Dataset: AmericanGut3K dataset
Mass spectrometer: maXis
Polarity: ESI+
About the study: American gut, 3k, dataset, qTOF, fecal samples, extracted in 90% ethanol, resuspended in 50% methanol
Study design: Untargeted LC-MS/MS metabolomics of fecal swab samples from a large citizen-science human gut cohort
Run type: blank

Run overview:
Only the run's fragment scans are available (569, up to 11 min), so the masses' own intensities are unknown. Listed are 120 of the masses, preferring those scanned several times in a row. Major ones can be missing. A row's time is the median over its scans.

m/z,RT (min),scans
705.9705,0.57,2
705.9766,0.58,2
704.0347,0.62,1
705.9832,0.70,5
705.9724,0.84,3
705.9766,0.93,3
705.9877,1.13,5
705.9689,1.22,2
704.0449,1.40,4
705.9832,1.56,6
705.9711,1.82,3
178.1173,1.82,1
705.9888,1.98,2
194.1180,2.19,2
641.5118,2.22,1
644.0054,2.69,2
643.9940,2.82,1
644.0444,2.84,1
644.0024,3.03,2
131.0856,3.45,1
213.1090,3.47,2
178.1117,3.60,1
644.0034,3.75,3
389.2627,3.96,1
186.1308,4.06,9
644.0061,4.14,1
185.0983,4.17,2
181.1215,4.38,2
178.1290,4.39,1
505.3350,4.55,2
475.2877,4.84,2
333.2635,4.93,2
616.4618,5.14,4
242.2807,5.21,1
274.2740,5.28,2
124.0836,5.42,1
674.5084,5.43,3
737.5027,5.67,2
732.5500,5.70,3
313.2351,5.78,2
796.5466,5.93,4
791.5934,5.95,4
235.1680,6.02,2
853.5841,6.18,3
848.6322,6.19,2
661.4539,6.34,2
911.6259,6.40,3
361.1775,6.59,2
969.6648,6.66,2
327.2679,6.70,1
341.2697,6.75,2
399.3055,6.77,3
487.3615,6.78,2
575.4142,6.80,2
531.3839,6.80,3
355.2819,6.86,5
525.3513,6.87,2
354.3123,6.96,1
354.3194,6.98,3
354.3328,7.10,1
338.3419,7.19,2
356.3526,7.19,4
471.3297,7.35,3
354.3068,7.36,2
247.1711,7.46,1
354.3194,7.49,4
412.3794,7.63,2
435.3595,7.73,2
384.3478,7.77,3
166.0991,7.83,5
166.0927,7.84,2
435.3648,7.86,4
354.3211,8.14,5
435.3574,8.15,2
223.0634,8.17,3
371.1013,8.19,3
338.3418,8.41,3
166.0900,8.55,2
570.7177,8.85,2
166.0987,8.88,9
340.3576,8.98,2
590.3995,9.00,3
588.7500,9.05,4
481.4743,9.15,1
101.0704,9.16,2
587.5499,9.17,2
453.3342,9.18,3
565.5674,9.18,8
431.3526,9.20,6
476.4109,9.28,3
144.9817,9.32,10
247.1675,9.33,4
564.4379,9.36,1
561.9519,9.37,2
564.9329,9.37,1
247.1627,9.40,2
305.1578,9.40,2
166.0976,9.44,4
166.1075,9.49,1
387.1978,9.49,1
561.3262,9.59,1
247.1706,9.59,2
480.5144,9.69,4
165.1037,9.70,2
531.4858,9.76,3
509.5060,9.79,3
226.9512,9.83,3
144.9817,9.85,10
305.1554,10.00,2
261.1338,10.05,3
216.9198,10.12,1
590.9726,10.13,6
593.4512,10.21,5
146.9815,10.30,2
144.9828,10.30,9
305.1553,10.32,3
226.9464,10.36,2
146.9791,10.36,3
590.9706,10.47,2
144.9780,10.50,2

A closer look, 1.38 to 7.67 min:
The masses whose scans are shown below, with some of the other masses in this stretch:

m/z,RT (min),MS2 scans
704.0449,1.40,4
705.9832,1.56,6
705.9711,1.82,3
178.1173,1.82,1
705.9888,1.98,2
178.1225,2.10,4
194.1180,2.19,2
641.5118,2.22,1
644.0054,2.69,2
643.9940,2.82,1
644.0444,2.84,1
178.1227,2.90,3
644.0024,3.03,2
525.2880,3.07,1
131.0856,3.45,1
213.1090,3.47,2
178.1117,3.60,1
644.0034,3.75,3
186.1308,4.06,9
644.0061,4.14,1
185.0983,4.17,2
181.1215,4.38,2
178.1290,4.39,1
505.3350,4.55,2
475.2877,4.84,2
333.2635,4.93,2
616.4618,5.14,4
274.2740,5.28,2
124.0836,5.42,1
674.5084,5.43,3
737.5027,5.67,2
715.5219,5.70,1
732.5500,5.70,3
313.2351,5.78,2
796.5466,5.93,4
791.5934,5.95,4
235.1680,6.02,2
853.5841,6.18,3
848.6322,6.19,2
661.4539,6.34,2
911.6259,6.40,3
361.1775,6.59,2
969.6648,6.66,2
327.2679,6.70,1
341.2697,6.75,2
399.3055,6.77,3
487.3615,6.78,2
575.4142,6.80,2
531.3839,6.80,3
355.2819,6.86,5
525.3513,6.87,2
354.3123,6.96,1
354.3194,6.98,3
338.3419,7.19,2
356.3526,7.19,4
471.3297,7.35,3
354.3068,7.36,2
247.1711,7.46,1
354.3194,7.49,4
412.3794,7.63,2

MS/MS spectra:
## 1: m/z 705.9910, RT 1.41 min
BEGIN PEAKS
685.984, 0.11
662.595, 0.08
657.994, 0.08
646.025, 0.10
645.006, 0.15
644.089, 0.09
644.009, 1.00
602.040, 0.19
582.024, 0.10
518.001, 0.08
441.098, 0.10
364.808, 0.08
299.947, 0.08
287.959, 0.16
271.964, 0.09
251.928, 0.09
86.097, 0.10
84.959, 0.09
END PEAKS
Neutral losses: HF to 685.984. Fragments with one fitting formula: 86.097 C5H12N+.

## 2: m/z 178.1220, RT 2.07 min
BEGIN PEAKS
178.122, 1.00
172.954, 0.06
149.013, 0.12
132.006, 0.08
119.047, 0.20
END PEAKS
Ion formula C11H16NO+; adduct and structure open. This scan alone may not settle the call.

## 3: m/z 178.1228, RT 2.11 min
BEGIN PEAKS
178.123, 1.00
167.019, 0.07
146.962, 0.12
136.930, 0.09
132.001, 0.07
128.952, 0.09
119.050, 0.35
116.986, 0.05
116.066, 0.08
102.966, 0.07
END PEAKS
Ion formula probably C11H16NO+.

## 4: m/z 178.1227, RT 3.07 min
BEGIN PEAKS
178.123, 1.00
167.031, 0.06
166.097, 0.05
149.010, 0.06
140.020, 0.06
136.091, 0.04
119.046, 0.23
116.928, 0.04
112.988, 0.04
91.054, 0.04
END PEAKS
Ion formula probably C11H16NO+.

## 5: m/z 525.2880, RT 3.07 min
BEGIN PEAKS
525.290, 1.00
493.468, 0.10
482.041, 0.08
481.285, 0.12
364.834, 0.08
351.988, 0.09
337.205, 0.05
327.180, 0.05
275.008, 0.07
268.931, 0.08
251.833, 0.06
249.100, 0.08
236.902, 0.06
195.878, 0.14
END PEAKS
Ion formula C22H46NaO12+; adduct and structure open. Another ion of the same compound would help confirm this.

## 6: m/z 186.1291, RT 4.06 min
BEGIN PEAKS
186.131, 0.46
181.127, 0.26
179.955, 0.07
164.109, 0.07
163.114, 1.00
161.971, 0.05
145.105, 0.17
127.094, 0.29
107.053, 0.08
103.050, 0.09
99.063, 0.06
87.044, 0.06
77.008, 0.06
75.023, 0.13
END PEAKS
No confident match or formula.

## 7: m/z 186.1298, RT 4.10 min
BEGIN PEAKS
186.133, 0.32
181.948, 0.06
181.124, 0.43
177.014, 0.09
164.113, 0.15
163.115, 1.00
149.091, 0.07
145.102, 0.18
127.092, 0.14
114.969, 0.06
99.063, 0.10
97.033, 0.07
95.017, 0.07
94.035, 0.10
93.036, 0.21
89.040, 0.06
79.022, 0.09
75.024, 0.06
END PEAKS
Fragments with one fitting formula: 145.102 C11H13+.

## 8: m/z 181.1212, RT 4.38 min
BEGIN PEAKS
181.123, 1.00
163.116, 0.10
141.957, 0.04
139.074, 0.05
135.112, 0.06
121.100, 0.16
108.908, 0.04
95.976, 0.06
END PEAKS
Ion formula probably C11H17O2+.

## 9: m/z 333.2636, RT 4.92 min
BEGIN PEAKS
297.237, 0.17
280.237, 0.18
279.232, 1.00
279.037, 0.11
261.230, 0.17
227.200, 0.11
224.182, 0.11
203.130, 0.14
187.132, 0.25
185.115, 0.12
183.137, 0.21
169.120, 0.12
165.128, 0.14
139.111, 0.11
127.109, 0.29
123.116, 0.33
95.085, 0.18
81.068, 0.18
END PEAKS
C18H37O5+; most likely C18H36O5 as [M+H]+. No structure assigned. (p = 0.80). Class: Fatty Acyls.
Peaks: 95.085: C7H11+; 123.116: C9H15+; 139.111: C9H15O+; 183.137: C11H19O2+; 187.132: C10H19O3+ (loss of C8H18O2); 227.200: C14H27O2+ (loss of C4H10O3); 279.232: C18H31O2+ (loss of 3 H2O)

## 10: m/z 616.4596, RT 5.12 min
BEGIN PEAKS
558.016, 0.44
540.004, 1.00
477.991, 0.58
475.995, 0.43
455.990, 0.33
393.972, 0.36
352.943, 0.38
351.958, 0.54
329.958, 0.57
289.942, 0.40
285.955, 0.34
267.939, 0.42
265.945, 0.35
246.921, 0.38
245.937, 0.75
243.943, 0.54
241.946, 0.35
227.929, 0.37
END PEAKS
Ion formula probably C30H66NO11+. This scan alone may not settle the call. Some main peaks are unassigned, so the spectrum may be mixed.

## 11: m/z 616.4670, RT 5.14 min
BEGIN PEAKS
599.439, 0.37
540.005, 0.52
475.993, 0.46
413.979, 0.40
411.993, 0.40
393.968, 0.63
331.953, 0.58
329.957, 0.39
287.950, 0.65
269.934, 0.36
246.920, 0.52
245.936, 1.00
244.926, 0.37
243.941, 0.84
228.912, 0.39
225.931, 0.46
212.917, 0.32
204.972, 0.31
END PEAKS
Ion formula probably C30H66NO11+. This scan alone may not settle the call. Some main peaks are unassigned, so the spectrum may be mixed.

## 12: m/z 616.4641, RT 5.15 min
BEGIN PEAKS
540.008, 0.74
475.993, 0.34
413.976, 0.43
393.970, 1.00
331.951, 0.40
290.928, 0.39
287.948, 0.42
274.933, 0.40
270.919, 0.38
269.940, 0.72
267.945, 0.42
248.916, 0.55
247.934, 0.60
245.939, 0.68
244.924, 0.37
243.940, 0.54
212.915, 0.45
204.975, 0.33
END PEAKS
Ion formula probably C30H66NO11+. This scan alone may not settle the call. Some main peaks are unassigned, so the spectrum may be mixed.

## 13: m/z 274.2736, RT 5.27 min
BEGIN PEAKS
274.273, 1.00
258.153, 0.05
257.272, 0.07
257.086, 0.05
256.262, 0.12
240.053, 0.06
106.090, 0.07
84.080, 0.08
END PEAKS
Ion formula C16H36NO2+; adduct and structure open. (p = 0.99).
Peaks: 84.080: C5H10N+; 256.262: C16H34NO+ (loss of H2O); 274.273: precursor

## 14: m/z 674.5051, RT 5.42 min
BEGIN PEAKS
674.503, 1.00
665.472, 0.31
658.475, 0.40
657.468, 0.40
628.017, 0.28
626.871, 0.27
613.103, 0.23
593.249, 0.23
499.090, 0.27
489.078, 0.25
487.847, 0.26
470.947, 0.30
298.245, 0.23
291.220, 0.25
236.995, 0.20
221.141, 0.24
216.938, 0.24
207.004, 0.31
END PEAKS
Ion formula probably C33H72NO12+. This scan alone may not settle the call. Some main peaks are unassigned, so the spectrum may be mixed.

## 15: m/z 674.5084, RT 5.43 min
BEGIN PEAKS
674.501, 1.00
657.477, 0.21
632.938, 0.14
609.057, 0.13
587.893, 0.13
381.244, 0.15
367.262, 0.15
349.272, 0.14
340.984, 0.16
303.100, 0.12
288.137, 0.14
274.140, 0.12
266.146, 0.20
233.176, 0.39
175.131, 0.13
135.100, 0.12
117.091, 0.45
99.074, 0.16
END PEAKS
Ion formula probably C33H72NO12+. This scan alone may not settle the call.

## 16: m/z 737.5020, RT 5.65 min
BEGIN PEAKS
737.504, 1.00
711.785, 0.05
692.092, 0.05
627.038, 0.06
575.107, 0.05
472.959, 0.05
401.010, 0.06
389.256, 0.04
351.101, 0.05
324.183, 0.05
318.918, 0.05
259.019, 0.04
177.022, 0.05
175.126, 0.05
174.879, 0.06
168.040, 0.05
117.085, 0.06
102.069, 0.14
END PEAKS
Ion formula probably C36H74NaO13+. Another ion of the same compound would help confirm this.

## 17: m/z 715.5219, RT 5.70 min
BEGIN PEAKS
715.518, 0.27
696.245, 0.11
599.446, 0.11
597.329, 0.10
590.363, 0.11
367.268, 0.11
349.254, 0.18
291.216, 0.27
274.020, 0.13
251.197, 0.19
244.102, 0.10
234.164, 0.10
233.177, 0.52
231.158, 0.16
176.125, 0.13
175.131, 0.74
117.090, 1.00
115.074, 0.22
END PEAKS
Likely PPG (12), CC(O)COC(C)COC(C)COC(C)COC(C)COC(C)COC(C)COC(C)COC(C)COC(C)COC(C)COC(C)CO (C36H74O13, [M+H]+).

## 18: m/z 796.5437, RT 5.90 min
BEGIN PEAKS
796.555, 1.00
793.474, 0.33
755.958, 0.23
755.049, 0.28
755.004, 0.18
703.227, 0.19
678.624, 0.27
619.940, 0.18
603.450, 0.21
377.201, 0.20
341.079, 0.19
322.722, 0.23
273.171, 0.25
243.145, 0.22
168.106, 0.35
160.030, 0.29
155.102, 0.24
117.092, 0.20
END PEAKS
Ion formula probably C42H80NNaO9P+. Another ion of the same compound would help confirm this.

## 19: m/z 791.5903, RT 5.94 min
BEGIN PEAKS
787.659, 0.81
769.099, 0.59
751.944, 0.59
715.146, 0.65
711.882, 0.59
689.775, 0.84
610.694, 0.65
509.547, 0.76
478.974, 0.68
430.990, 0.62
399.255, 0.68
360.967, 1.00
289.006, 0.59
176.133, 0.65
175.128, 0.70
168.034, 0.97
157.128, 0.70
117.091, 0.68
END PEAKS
Ion formula probably C42H84N2O9P+. This scan alone may not settle the call. Some main peaks are unassigned, so the spectrum may be mixed.

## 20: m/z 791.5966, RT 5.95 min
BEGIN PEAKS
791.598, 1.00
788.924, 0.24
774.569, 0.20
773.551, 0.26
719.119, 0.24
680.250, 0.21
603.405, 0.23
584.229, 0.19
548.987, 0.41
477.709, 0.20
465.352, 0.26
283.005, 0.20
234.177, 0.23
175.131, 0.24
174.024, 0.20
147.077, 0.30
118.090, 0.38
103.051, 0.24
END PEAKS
Ion formula probably C42H84N2O9P+. This scan alone may not settle the call.

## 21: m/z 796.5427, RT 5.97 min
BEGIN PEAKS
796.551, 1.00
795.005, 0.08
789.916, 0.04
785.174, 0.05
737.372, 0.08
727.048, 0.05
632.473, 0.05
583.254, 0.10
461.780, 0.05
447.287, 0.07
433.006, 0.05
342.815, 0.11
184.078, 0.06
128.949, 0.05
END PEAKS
Ion formula probably C42H80NNaO9P+. Another ion of the same compound would help confirm this.

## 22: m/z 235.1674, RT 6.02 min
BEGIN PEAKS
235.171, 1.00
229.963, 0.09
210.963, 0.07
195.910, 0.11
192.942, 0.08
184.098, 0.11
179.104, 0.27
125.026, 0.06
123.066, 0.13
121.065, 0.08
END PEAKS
Neutral losses: C4H8 to 179.104. Fragments with one fitting formula: 121.065 C8H9O+.

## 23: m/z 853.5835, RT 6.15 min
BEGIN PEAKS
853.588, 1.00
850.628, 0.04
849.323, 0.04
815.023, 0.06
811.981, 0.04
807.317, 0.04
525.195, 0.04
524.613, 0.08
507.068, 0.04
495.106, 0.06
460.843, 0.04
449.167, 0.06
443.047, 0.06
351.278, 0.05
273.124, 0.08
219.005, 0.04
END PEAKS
Ion formula probably C42H86NaO15+. Another ion of the same compound would help confirm this.

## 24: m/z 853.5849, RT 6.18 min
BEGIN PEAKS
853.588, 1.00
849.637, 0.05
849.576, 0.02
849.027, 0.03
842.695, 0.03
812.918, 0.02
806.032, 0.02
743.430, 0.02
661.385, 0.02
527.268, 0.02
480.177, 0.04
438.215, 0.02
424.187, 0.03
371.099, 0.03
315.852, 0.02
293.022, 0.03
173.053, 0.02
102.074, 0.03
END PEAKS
Ion formula probably C42H86NaO15+. Another ion of the same compound would help confirm this.

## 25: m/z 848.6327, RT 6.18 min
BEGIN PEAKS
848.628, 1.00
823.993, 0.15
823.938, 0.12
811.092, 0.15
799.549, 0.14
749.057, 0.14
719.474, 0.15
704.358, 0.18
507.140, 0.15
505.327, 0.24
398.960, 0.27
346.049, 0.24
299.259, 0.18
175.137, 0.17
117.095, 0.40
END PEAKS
Ion formula probably C42H90NO15+. This scan alone may not settle the call.

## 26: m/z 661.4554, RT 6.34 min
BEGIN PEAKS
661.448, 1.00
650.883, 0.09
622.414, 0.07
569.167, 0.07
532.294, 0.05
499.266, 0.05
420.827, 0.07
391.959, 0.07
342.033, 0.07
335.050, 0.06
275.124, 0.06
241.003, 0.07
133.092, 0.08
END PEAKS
Ion formula probably C35H65O11+. This scan alone may not settle the call.

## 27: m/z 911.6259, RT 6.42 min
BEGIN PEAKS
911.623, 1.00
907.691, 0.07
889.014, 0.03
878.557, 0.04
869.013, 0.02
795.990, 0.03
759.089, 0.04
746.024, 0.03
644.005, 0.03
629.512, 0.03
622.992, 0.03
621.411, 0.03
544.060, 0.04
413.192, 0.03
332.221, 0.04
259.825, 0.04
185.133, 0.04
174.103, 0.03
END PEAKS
Ion formula probably C45H92NaO16+. Another ion of the same compound would help confirm this.

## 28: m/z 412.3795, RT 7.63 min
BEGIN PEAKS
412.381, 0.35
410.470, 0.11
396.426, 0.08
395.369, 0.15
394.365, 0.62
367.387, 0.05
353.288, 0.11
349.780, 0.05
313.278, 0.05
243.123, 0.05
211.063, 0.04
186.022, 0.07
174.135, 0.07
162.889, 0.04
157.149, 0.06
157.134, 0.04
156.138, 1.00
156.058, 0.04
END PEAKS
Ion formula probably C25H50NO3+. (p = 0.78).
Peaks: 156.138: C9H18NO+; 394.365: C25H48NO2+ (loss of H2O); 412.381: precursor

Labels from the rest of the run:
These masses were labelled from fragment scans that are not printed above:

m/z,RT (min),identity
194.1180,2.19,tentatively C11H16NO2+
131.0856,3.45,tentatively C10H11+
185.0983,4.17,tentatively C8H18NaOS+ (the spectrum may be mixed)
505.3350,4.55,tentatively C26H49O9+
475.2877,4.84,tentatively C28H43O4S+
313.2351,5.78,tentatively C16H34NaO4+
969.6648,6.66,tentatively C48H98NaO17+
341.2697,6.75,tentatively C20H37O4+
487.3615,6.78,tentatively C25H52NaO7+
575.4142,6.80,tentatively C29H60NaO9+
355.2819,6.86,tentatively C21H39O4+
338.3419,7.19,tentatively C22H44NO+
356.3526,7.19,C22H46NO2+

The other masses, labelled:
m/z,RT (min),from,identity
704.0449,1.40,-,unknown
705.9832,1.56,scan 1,unknown
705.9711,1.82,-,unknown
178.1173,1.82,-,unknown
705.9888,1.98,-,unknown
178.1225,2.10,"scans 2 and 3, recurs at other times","probably C11H16NO+ (perhaps background, or a peak's tail)"
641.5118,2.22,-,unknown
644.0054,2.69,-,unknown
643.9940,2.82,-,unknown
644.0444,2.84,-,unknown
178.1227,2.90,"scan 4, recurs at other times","tentatively C11H16NO+ (perhaps background, or a peak's tail)"
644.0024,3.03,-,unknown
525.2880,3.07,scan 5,probably C22H46NaO12+
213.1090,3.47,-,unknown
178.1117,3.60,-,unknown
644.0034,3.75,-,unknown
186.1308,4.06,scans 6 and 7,unknown
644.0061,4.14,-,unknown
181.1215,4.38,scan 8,tentatively C11H17O2+
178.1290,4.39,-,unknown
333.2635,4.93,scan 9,probably C18H36O5 [M+H]+
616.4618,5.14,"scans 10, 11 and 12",tentatively C30H66NO11+ (the spectrum may be mixed)
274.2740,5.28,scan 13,C16H36NO2+
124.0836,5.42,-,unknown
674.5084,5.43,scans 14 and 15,tentatively C33H72NO12+ (the spectrum may be mixed)
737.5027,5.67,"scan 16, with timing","probably [M+Na]+ of the molecule that gives 715.5219 (likely PPG (12)), usually a lab contaminant"
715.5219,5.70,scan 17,"likely PPG (12), C36H74O13 [M+H]+, usually a lab contaminant"
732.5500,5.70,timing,"probably [M+NH4]+ of the molecule that gives 715.5219 (likely PPG (12)), usually a lab contaminant"
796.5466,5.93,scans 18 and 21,tentatively C42H80NNaO9P+
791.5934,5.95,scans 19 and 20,tentatively C42H84N2O9P+ (the spectrum may be mixed)
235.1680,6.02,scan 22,unknown
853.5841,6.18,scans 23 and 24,tentatively C42H86NaO15+
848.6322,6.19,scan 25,tentatively C42H90NO15+
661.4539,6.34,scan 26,tentatively C35H65O11+
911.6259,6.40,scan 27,tentatively C45H92NaO16+
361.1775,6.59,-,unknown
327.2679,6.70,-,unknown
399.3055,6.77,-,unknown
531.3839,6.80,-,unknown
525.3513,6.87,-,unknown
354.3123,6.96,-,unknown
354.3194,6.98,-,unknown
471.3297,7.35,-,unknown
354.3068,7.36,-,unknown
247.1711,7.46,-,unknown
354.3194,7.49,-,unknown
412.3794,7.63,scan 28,tentatively C25H50NO3+

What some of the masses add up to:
- At 5.70 min, 3 masses probably come from one molecule, likely PPG (12) (C36H74O13), usually a lab contaminant: 715.5219 [M+H]+, 737.5027 [M+Na]+ and 732.5500 [M+NH4]+.